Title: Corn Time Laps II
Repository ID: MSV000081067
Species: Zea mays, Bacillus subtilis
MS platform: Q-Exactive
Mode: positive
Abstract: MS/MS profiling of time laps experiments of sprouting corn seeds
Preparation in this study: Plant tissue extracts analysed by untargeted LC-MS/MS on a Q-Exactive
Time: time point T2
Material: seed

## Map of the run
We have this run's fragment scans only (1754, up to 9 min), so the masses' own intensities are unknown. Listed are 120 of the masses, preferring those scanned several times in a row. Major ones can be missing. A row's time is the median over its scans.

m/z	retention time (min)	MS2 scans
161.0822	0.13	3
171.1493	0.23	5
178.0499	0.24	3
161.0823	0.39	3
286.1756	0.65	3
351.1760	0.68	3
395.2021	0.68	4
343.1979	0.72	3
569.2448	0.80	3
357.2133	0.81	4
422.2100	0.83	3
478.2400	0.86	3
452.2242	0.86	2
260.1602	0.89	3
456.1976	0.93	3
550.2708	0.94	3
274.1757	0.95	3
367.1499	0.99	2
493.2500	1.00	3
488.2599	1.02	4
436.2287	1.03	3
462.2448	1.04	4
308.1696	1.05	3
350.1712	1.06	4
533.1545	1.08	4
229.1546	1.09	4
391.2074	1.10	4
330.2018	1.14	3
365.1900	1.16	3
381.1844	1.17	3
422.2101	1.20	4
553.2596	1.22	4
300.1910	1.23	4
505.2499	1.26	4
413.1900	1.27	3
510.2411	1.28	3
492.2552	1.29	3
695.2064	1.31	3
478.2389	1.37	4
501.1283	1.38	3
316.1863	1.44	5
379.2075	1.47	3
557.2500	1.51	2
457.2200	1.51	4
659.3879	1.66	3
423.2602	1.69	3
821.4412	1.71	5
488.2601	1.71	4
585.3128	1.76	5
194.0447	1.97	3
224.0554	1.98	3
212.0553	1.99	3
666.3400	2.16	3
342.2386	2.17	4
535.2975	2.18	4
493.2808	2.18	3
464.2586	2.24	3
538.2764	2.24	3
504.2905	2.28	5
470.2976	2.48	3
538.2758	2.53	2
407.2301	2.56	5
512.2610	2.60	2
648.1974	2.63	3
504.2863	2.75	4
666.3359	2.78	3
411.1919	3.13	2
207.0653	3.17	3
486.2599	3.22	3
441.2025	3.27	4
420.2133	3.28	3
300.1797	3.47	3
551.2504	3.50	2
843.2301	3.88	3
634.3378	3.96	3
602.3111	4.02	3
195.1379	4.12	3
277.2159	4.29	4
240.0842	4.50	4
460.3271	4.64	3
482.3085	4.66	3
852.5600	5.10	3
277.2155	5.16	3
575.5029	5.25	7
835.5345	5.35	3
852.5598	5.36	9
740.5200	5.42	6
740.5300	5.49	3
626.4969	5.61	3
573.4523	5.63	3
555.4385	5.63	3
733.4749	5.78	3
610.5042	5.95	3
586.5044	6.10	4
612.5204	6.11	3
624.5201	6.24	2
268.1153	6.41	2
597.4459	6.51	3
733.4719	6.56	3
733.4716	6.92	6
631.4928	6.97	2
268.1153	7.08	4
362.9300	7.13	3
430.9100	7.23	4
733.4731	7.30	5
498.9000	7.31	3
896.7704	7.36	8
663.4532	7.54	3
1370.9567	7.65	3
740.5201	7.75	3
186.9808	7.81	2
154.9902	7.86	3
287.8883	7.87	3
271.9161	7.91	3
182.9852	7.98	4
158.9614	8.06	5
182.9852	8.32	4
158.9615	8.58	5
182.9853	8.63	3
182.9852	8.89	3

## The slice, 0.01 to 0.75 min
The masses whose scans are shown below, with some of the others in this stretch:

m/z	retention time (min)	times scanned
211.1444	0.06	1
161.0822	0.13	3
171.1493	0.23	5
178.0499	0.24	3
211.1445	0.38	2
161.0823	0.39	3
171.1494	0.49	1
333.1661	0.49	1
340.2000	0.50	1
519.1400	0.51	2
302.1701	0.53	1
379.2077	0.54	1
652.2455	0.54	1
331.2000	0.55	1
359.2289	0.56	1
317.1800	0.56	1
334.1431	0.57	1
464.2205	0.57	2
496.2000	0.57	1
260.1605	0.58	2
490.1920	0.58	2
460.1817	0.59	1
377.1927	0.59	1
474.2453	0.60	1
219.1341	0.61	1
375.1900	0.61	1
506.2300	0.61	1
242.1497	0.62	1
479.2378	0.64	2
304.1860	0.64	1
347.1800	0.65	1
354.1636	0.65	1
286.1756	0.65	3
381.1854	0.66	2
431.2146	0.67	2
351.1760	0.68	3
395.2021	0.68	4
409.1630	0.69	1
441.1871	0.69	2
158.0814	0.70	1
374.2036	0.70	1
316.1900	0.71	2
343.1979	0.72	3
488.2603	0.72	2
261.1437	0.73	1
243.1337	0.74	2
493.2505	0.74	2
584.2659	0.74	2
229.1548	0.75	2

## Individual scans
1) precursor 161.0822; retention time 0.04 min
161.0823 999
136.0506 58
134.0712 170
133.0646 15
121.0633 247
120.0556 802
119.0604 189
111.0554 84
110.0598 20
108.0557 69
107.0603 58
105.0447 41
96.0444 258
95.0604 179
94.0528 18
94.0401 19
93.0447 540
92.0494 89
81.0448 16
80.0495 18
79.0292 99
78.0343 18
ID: Composition C8H9N4+; not identified further.
Peak assignments:
- 161.0823: precursor
- 134.0712: C7H8N3+
- 121.0633: C6H7N3+•
- 120.0556: C6H6N3+
- 119.0604: C7H7N2+
- 108.0557: C5H6N3+
- 107.0603: C6H7N2+
- 105.0447: C6H5N2+
- 95.0604: C5H7N2+
- 93.0447: C5H5N2+
- 92.0494: C6H6N+
- 79.0292: C4H3N2+

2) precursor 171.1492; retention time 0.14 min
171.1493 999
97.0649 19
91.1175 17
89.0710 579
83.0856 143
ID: Ion C9H19N2O+, likely [M+H]+ of C9H18N2O; structure open.
Peak assignments:
- 171.1493: precursor
- 89.0710: C3H9N2O+
- 83.0856: C6H11+
Structure candidates for C9H18N2O [M+H]+, most likely first:
- 1-Cyclohexyl-3-ethylurea, CCNC(=O)NC1CCCCC1, p=0.29
- 3-Cyclohexyl-1,1-dimethylurea, CN(C)C(=O)NC1CCCCC1, p=0.04
- none of these, p=0.67

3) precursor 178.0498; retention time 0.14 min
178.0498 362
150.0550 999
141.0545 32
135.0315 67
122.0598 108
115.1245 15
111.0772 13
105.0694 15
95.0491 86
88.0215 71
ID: Composition C9H8NO3+; not identified further.
Peak assignments:
- 178.0498: precursor
- 150.0550: C8H8NO2+
- 122.0598: C7H8NO+
- 95.0491: C6H7O+

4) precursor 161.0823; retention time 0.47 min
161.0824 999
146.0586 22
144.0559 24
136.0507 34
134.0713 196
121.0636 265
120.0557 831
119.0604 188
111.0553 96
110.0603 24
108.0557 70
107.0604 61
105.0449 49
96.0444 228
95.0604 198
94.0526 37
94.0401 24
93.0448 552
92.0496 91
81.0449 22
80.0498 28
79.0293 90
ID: Composition C8H9N4+; not identified further.
Peak assignments:
- 161.0824: precursor
- 134.0713: C7H8N3+
- 121.0636: C6H7N3+•
- 120.0557: C6H6N3+
- 119.0604: C7H7N2+
- 108.0557: C5H6N3+
- 107.0604: C6H7N2+
- 105.0449: C6H5N2+
- 95.0604: C5H7N2+
- 93.0448: C5H5N2+
- 92.0496: C6H6N+
- 79.0293: C4H3N2+

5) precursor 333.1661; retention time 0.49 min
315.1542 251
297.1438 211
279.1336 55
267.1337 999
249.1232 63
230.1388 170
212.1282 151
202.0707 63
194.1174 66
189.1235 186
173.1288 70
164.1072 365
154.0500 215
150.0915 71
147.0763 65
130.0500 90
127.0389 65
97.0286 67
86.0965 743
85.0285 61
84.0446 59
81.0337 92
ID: Composition C14H25N2O7+; not identified further.
Peak assignments:
- 315.1542: C14H23N2O6+
- 297.1438: C14H21N2O5+
- 279.1336: C14H19N2O4+
- 267.1337: C13H19N2O4+
- 249.1232: C13H17N2O3+
- 230.1388: C11H20NO4+
- 212.1282: C11H18NO3+
- 202.0707: C8H12NO5+
- 194.1174: C11H16NO2+
- 189.1235: C8H17N2O3+
- 173.1288: C8H17N2O2+
- 164.1072: C10H14NO+
- 154.0500: C7H8NO3+
- 150.0915: C9H12NO+
- 147.0763: C5H11N2O3+
- 130.0500: C5H8NO3+
- 127.0389: C6H7O3+
- 97.0286: C5H5O2+
- 86.0965: C5H12N+
- 85.0285: C4H5O2+
- 84.0446: C4H6NO+
- 81.0337: C5H5O+

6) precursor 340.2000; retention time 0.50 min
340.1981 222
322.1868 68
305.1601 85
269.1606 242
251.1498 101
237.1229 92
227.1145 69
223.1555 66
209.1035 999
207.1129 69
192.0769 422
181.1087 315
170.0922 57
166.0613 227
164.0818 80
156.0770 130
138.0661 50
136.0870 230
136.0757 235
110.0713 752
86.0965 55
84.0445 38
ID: Ion C15H26N5O4+, likely [M+H]+ of C15H25N5O4; structure open.
Peak assignments:
- 340.1981: precursor
- 322.1868: C15H24N5O3+
- 305.1601: C15H21N4O3+
- 269.1606: C12H21N4O3+
- 251.1498: C12H19N4O2+
- 237.1229: C12H17N2O3+
- 227.1145: C9H15N4O3+
- 223.1555: C11H19N4O+
- 209.1035: C9H13N4O2+
- 207.1129: C11H15N2O2+
- 192.0769: C9H10N3O2+
- 181.1087: C8H13N4O+
- 170.0922: C7H12N3O2+
- 166.0613: C7H8N3O2+
- 164.0818: C8H10N3O+
- 156.0770: C6H10N3O2+
- 138.0661: C6H8N3O+
- 136.0870: C7H10N3+
- 136.0757: C8H10NO+
- 110.0713: C5H8N3+
- 86.0965: C5H12N+
Structure candidates for C15H25N5O4 [M+H]+, most likely first:
- CCC(C)C(NC(=O)C(Cc1cnc[nH]1)NC(=O)C(C)N)C(=O)O, p=0.14
- CC(C)CC(NC(=O)C(Cc1cnc[nH]1)NC(=O)C(C)N)C(=O)O, p=0.13
- none of these, p=0.73

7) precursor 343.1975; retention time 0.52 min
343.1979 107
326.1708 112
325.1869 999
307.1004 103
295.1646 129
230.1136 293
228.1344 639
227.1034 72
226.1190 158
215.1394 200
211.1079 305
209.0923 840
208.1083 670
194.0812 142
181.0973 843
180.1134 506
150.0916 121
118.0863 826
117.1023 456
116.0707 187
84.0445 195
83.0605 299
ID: Ion C15H27N4O5+, likely [M+H]+ of C15H26N4O5; structure open.
Peak assignments:
- 343.1979: precursor
- 326.1708: C15H24N3O5+
- 325.1869: C15H25N4O4+
- 230.1136: C9H16N3O4+
- 228.1344: C10H18N3O3+
- 227.1034: C10H15N2O4+
- 226.1190: C10H16N3O3+
- 215.1394: C10H19N2O3+
- 211.1079: C10H15N2O3+
- 209.0923: C10H13N2O3+
- 208.1083: C10H14N3O2+
- 194.0812: C10H12NO3+
- 181.0973: C9H13N2O2+
- 180.1134: C9H14N3O+
- 150.0916: C9H12NO+
- 118.0863: C5H12NO2+
- 117.1023: C5H13N2O+
- 116.0707: C5H10NO2+
- 84.0445: C4H6NO+
- 83.0605: C4H7N2+

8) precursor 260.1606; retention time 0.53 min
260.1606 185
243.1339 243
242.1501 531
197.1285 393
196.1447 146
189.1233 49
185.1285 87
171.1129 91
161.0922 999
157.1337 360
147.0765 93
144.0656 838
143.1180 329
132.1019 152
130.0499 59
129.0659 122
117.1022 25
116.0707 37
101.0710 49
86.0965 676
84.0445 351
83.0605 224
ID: Composition C11H22N3O4+; not identified further.
Peak assignments:
- 260.1606: precursor
- 243.1339: C11H19N2O4+
- 242.1501: C11H20N3O3+
- 197.1285: C10H17N2O2+
- 196.1447: C10H18N3O+
- 189.1233: C8H17N2O3+
- 185.1285: C9H17N2O2+
- 171.1129: C8H15N2O2+
- 161.0922: C6H13N2O3+
- 157.1337: C8H17N2O+
- 147.0765: C5H11N2O3+
- 144.0656: C6H10NO3+
- 143.1180: C7H15N2O+
- 132.1019: C6H14NO2+
- 130.0499: C5H8NO3+
- 129.0659: C5H9N2O2+
- 101.0710: C4H9N2O+
- 86.0965: C5H12N+
- 84.0445: C4H6NO+
- 83.0605: C4H7N2+

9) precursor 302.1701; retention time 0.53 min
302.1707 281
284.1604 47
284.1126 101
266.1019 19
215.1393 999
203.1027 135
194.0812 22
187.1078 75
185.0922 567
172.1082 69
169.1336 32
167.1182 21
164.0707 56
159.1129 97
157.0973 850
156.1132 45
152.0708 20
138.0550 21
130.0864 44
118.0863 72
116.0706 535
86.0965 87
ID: Ion C13H24N3O5+, likely [M+H]+ of C13H23N3O5; structure open.
Peak assignments:
- 302.1707: precursor
- 284.1604: C13H22N3O4+
- 215.1393: C10H19N2O3+
- 203.1027: C8H15N2O4+
- 187.1078: C8H15N2O3+
- 185.0922: C8H13N2O3+
- 172.1082: C7H14N3O2+
- 164.0707: C9H10NO2+
- 159.1129: C7H15N2O2+
- 157.0973: C7H13N2O2+
- 156.1132: C7H14N3O+
- 130.0864: C6H12NO2+
- 118.0863: C5H12NO2+
- 116.0706: C5H10NO2+
- 86.0965: C5H12N+
Structure candidates for C13H23N3O5 [M+H]+, most likely first:
- Ser-Pro-Val, CC(C)C(NC(=O)C1CCCN1C(=O)C(N)CO)C(=O)O, p=0.18
- Val-Ser-Pro, CC(C)C(N)C(=O)NC(CO)C(=O)N1CCCC1C(=O)O, p=0.04
- none of these, p=0.78

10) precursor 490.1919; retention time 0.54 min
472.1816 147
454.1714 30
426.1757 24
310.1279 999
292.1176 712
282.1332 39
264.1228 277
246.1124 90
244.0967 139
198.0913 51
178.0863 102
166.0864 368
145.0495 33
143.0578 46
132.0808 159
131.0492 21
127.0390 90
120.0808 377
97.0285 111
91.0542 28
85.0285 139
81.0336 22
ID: Ion C21H32NO12+, likely [M+H]+ of C21H31NO12; structure open. Likely class: Carboxylic acids and derivatives.
Peak assignments:
- 472.1816: C21H30NO11+
- 310.1279: C15H20NO6+
- 292.1176: C15H18NO5+
- 264.1228: C14H18NO4+
- 246.1124: C14H16NO3+
- 244.0967: C14H14NO3+
- 198.0913: C13H12NO+
- 178.0863: C10H12NO2+
- 166.0864: C9H12NO2+
- 132.0808: C9H10N+
- 127.0390: C6H7O3+
- 120.0808: C8H10N+
- 97.0285: C5H5O2+
- 85.0285: C4H5O2+
Structure candidates for C21H31NO12 [M+H]+, most likely first:
- O=C(O)C(Cc1ccccc1)NCC1(O)OCC(O)C(OC2OC(CO)C(O)C(O)C2O)C1O, p=0.24
- O=C(O)C(Cc1ccccc1)NCC1(O)OC(CO)C(OC2OC(CO)C(O)C(O)C2O)C1O (in silico), p=0.06
- none of these, p=0.70

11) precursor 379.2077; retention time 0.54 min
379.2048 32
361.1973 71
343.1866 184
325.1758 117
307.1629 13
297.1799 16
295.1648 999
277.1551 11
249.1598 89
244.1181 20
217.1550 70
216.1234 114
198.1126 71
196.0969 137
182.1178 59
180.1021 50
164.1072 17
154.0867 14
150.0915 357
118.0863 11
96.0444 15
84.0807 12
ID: Ion C16H31N2O8+, likely [M+H]+ of C16H30N2O8; structure open.
Peak assignments:
- 379.2048: precursor
- 361.1973: C16H29N2O7+
- 343.1866: C16H27N2O6+
- 325.1758: C16H25N2O5+
- 295.1648: C15H23N2O4+
- 249.1598: C14H21N2O2+
- 217.1550: C10H21N2O3+
- 216.1234: C10H18NO4+
- 198.1126: C10H16NO3+
- 196.0969: C10H14NO3+
- 182.1178: C10H16NO2+
- 180.1021: C10H14NO2+
- 150.0915: C9H12NO+
Structure candidates for C16H30N2O8 [M+H]+, most likely first:
- CC(C)C(NC(=O)C(NCC(=O)C(O)C(O)C(O)CO)C(C)C)C(=O)O (in silico), p=0.15
- CC(C)C(NC(=O)C(NCC1(O)OCC(O)C(O)C1O)C(C)C)C(=O)O (in silico), p=0.04
- none of these, p=0.81

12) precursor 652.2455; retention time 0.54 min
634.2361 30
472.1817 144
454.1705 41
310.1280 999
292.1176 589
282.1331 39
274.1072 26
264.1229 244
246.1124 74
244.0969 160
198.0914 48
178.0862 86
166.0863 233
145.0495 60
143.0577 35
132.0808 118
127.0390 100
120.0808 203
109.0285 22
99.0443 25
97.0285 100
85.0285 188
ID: Ion C27H42NO17+, likely [M+H]+ of C27H41NO17; structure open.
Peak assignments:
- 472.1817: C21H30NO11+
- 454.1705: C21H28NO10+
- 310.1280: C15H20NO6+
- 292.1176: C15H18NO5+
- 264.1229: C14H18NO4+
- 246.1124: C14H16NO3+
- 244.0969: C14H14NO3+
- 198.0914: C13H12NO+
- 178.0862: C10H12NO2+
- 166.0863: C9H12NO2+
- 145.0495: C6H9O4+
- 132.0808: C9H10N+
- 127.0390: C6H7O3+
- 120.0808: C8H10N+
- 97.0285: C5H5O2+
- 85.0285: C4H5O2+

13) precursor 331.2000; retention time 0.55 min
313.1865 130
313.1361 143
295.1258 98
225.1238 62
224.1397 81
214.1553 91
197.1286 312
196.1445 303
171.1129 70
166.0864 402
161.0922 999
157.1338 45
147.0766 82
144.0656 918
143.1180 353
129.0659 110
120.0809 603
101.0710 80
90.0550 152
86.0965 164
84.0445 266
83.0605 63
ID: Ion C14H27N4O5+, likely [M+H]+ of C14H26N4O5; structure open.
Peak assignments:
- 313.1865: C14H25N4O4+
- 225.1238: C11H17N2O3+
- 224.1397: C11H18N3O2+
- 214.1553: C10H20N3O2+
- 197.1286: C10H17N2O2+
- 196.1445: C10H18N3O+
- 171.1129: C8H15N2O2+
- 166.0864: C9H12NO2+
- 161.0922: C6H13N2O3+
- 157.1338: C8H17N2O+
- 147.0766: C5H11N2O3+
- 144.0656: C6H10NO3+
- 143.1180: C7H15N2O+
- 129.0659: C5H9N2O2+
- 120.0809: C8H10N+
- 101.0710: C4H9N2O+
- 90.0550: C3H8NO2+
- 86.0965: C5H12N+
- 84.0445: C4H6NO+
- 83.0605: C4H7N2+

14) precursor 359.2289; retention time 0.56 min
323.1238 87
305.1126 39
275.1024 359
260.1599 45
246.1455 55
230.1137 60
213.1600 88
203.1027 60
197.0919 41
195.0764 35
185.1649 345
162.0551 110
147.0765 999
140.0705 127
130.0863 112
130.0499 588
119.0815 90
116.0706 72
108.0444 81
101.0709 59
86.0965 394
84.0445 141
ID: Ion C16H31N4O5+, likely [M+H]+ of C16H30N4O5; structure open.
Peak assignments:
- 260.1599: C11H22N3O4+
- 246.1455: C10H20N3O4+
- 230.1137: C9H16N3O4+
- 213.1600: C11H21N2O2+
- 203.1027: C8H15N2O4+
- 197.0919: C9H13N2O3+
- 185.1649: C10H21N2O+
- 162.0551: C9H8NO2+
- 147.0765: C5H11N2O3+
- 140.0705: C7H10NO2+
- 130.0863: C6H12NO2+
- 130.0499: C5H8NO3+
- 119.0815: C4H11N2O2+
- 116.0706: C5H10NO2+
- 108.0444: C6H6NO+
- 101.0709: C4H9N2O+
- 86.0965: C5H12N+
- 84.0445: C4H6NO+

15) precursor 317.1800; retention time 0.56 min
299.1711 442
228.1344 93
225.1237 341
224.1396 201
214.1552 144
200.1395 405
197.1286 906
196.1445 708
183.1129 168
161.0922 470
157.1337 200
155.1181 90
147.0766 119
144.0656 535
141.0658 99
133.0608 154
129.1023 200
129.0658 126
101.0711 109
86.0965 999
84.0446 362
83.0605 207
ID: Tentatively Gln-Leu-Gly, CC(C)CC(NC(=O)C(N)CCC(N)=O)C(=O)NCC(=O)O or a related isomer (C13H24N4O5, [M+H]+). Likely class: Polypeptides.
Peak assignments:
- 299.1711: C13H23N4O4+
- 228.1344: C10H18N3O3+
- 225.1237: C11H17N2O3+
- 224.1396: C11H18N3O2+
- 214.1552: C10H20N3O2+
- 200.1395: C9H18N3O2+
- 197.1286: C10H17N2O2+
- 196.1445: C10H18N3O+
- 183.1129: C9H15N2O2+
- 161.0922: C6H13N2O3+
- 157.1337: C8H17N2O+
- 155.1181: C8H15N2O+
- 147.0766: C5H11N2O3+
- 144.0656: C6H10NO3+
- 141.0658: C6H9N2O2+
- 133.0608: C4H9N2O3+
- 129.1023: C6H13N2O+
- 129.0658: C5H9N2O2+
- 101.0711: C4H9N2O+
- 86.0965: C5H12N+
- 84.0446: C4H6NO+
- 83.0605: C4H7N2+
Structure candidates for C13H24N4O5 [M+H]+, most likely first:
- Gln-Leu-Gly, CC(C)CC(NC(=O)C(N)CCC(N)=O)C(=O)NCC(=O)O, p=0.26
- none of these, p=0.74

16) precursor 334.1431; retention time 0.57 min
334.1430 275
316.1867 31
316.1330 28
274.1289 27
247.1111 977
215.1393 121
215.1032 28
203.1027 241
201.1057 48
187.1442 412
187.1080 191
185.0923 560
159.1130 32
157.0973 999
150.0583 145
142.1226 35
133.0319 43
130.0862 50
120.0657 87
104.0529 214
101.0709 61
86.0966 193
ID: Tentatively Ser-Pro-Met, CSCCC(NC(=O)C1CCCN1C(=O)C(N)CO)C(=O)O or a related isomer (C13H23N3O5S, [M+H]+).
Peak assignments:
- 334.1430: precursor
- 247.1111: C10H19N2O3S+
- 215.1393: C10H19N2O3+
- 203.1027: C8H15N2O4+
- 201.1057: C9H17N2OS+
- 187.1442: C9H19N2O2+
- 187.1080: C8H15N2O3+
- 185.0923: C8H13N2O3+
- 157.0973: C7H13N2O2+
- 150.0583: C5H12NO2S+
- 133.0319: C5H9O2S+
- 130.0862: C6H12NO2+
- 120.0657: C4H10NO3+
- 104.0529: C4H10NS+
- 101.0709: C4H9N2O+
- 86.0966: C5H12N+
Structure candidates for C13H23N3O5S [M+H]+, most likely first:
- Ser-Pro-Met, CSCCC(NC(=O)C1CCCN1C(=O)C(N)CO)C(=O)O, p=0.38
- none of these, p=0.62

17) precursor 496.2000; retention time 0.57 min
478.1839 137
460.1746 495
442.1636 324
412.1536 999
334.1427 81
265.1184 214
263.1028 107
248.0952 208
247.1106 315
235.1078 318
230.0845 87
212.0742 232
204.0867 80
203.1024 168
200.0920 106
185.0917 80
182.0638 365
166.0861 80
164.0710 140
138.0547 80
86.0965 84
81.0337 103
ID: Small ions: 86.0965 C5H12N+.

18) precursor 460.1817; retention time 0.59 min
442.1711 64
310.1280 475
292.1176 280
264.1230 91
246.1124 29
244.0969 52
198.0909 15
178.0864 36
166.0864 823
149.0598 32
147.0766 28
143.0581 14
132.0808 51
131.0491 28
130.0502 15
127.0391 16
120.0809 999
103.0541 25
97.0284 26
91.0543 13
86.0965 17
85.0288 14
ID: Ion C20H30NO11+, likely [M+H]+ of C20H29NO11; structure open. Likely class: Carboxylic acids and derivatives.
Peak assignments:
- 442.1711: C20H28NO10+
- 310.1280: C15H20NO6+
- 292.1176: C15H18NO5+
- 264.1230: C14H18NO4+
- 244.0969: C14H14NO3+
- 166.0864: C9H12NO2+
- 132.0808: C9H10N+
- 120.0809: C8H10N+

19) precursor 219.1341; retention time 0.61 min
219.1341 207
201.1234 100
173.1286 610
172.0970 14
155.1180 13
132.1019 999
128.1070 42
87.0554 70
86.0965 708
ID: C9H18N2O4, seen as [M+H]+. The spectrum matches Serylleucine, C(=O)(O)C(CC(C)C)NC(=O)C(N)CO (MSI level 2). A positional isomer or stereoisomer could give the same spectrum.
Peak assignments:
- 219.1341: precursor
- 201.1234: C9H17N2O3+
- 173.1286: C8H17N2O2+
- 155.1180: C8H15N2O+
- 132.1019: C6H14NO2+
- 87.0554: C3H7N2O+
- 86.0965: C5H12N+

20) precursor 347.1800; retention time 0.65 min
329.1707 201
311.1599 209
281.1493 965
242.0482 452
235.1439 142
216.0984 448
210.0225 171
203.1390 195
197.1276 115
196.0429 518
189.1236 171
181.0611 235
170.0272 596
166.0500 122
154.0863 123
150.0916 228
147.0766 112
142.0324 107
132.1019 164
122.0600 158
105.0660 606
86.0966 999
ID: Best ion formula, uncertain: C15H27N2O7+. This ion alone may not settle the call.
Peak assignments:
- 329.1707: C15H25N2O6+
- 311.1599: C15H23N2O5+
- 281.1493: C14H21N2O4+
- 235.1439: C13H19N2O2+
- 203.1390: C9H19N2O3+
- 197.1276: C10H17N2O2+
- 189.1236: C8H17N2O3+
- 181.0611: C8H9N2O3+
- 166.0500: C8H8NO3+
- 154.0863: C8H12NO2+
- 150.0916: C9H12NO+
- 147.0766: C5H11N2O3+
- 132.1019: C6H14NO2+
- 122.0600: C7H8NO+
- 105.0660: C3H9N2O2+
- 86.0966: C5H12N+

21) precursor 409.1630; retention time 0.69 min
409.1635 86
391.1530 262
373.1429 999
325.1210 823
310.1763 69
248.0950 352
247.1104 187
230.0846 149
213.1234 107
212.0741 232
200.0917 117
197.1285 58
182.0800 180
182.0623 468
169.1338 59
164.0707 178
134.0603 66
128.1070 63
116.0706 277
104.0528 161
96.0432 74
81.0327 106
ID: Candidate ion formulas, none certain: C16H29N2O8S+, score 0.22. Losses from the precursor: H2O to 391.1530, 2 H2O to 373.1429, C6H10O5 to 247.1104. Small ions: 116.0706 C5H10NO2+.

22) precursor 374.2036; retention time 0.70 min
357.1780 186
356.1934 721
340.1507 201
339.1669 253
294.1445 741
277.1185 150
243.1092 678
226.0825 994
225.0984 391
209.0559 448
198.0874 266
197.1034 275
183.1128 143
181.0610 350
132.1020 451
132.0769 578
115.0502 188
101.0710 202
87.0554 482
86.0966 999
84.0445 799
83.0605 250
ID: Ion C15H28N5O6+, likely [M+H]+ of C15H27N5O6; structure open. Likely class: Polypeptides.
Peak assignments:
- 357.1780: C15H25N4O6+
- 356.1934: C15H26N5O5+
- 339.1669: C15H23N4O5+
- 294.1445: C14H20N3O4+
- 277.1185: C14H17N2O4+
- 243.1092: C9H15N4O4+
- 226.0825: C9H12N3O4+
- 225.0984: C9H13N4O3+
- 198.0874: C8H12N3O3+
- 197.1034: C8H13N4O2+
- 183.1128: C9H15N2O2+
- 181.0610: C8H9N2O3+
- 132.1020: C6H14NO2+
- 132.0769: C4H10N3O2+
- 115.0502: C4H7N2O2+
- 101.0710: C4H9N2O+
- 87.0554: C3H7N2O+
- 86.0966: C5H12N+
- 84.0445: C4H6NO+
- 83.0605: C4H7N2+

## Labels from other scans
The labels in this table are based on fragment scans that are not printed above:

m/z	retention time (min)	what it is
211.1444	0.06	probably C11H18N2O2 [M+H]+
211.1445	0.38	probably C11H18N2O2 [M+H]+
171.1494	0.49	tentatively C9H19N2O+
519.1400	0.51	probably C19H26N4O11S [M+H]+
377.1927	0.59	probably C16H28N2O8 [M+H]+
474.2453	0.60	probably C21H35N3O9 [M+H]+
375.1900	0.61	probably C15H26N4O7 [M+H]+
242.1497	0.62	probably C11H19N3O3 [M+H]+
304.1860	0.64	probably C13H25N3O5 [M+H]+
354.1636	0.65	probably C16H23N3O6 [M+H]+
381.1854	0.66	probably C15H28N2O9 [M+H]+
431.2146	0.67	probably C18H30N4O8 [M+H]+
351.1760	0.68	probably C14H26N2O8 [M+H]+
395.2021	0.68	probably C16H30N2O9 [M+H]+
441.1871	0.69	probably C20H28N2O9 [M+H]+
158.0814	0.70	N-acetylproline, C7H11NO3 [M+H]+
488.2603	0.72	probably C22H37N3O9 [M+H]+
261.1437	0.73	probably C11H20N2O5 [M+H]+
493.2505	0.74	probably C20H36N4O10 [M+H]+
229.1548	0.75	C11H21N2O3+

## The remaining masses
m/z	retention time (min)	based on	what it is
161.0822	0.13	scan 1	C8H9N4+
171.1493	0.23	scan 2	probably C9H18N2O [M+H]+
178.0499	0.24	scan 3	C9H8NO3+
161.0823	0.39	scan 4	C8H9N4+
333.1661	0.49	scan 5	C14H25N2O7+
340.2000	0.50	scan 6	probably C15H25N5O4 [M+H]+
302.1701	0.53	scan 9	probably C13H23N3O5 [M+H]+
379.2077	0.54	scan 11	probably C16H30N2O8 [M+H]+
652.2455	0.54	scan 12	probably C27H41NO17 [M+H]+
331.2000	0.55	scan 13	probably C14H26N4O5 [M+H]+
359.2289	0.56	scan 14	probably C16H30N4O5 [M+H]+
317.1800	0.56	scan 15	tentatively Gln-Leu-Gly or an isomer, C13H24N4O5 [M+H]+
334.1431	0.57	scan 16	tentatively Ser-Pro-Met or an isomer, C13H23N3O5S [M+H]+
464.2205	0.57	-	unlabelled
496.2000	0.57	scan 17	unlabelled
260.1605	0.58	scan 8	C11H22N3O4+
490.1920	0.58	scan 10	probably C21H31NO12 [M+H]+
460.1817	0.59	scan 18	probably C20H29NO11 [M+H]+
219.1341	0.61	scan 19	putatively Serylleucine or an isomer, C9H18N2O4 [M+H]+
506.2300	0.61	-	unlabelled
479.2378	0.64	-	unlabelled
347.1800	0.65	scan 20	tentatively C15H27N2O7+
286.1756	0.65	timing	probably [M+H-H2O]+ of the molecule that gives 304.1860 (C13H25N3O5)
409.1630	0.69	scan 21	unlabelled
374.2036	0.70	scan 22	probably C15H27N5O6 [M+H]+
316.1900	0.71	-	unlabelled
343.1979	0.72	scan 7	probably C15H26N4O5 [M+H]+
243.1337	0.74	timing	probably [M+H-H2O]+ of the molecule that gives 261.1437 (C11H20N2O5)
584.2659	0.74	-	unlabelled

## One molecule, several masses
- At 0.64 min, 2 masses probably come from one molecule, C13H25N3O5: 304.1860 [M+H]+ and 286.1756 [M+H-H2O]+.
- At 0.73 min, 2 masses probably come from one molecule, C11H20N2O5: 261.1437 [M+H]+ and 243.1337 [M+H-H2O]+.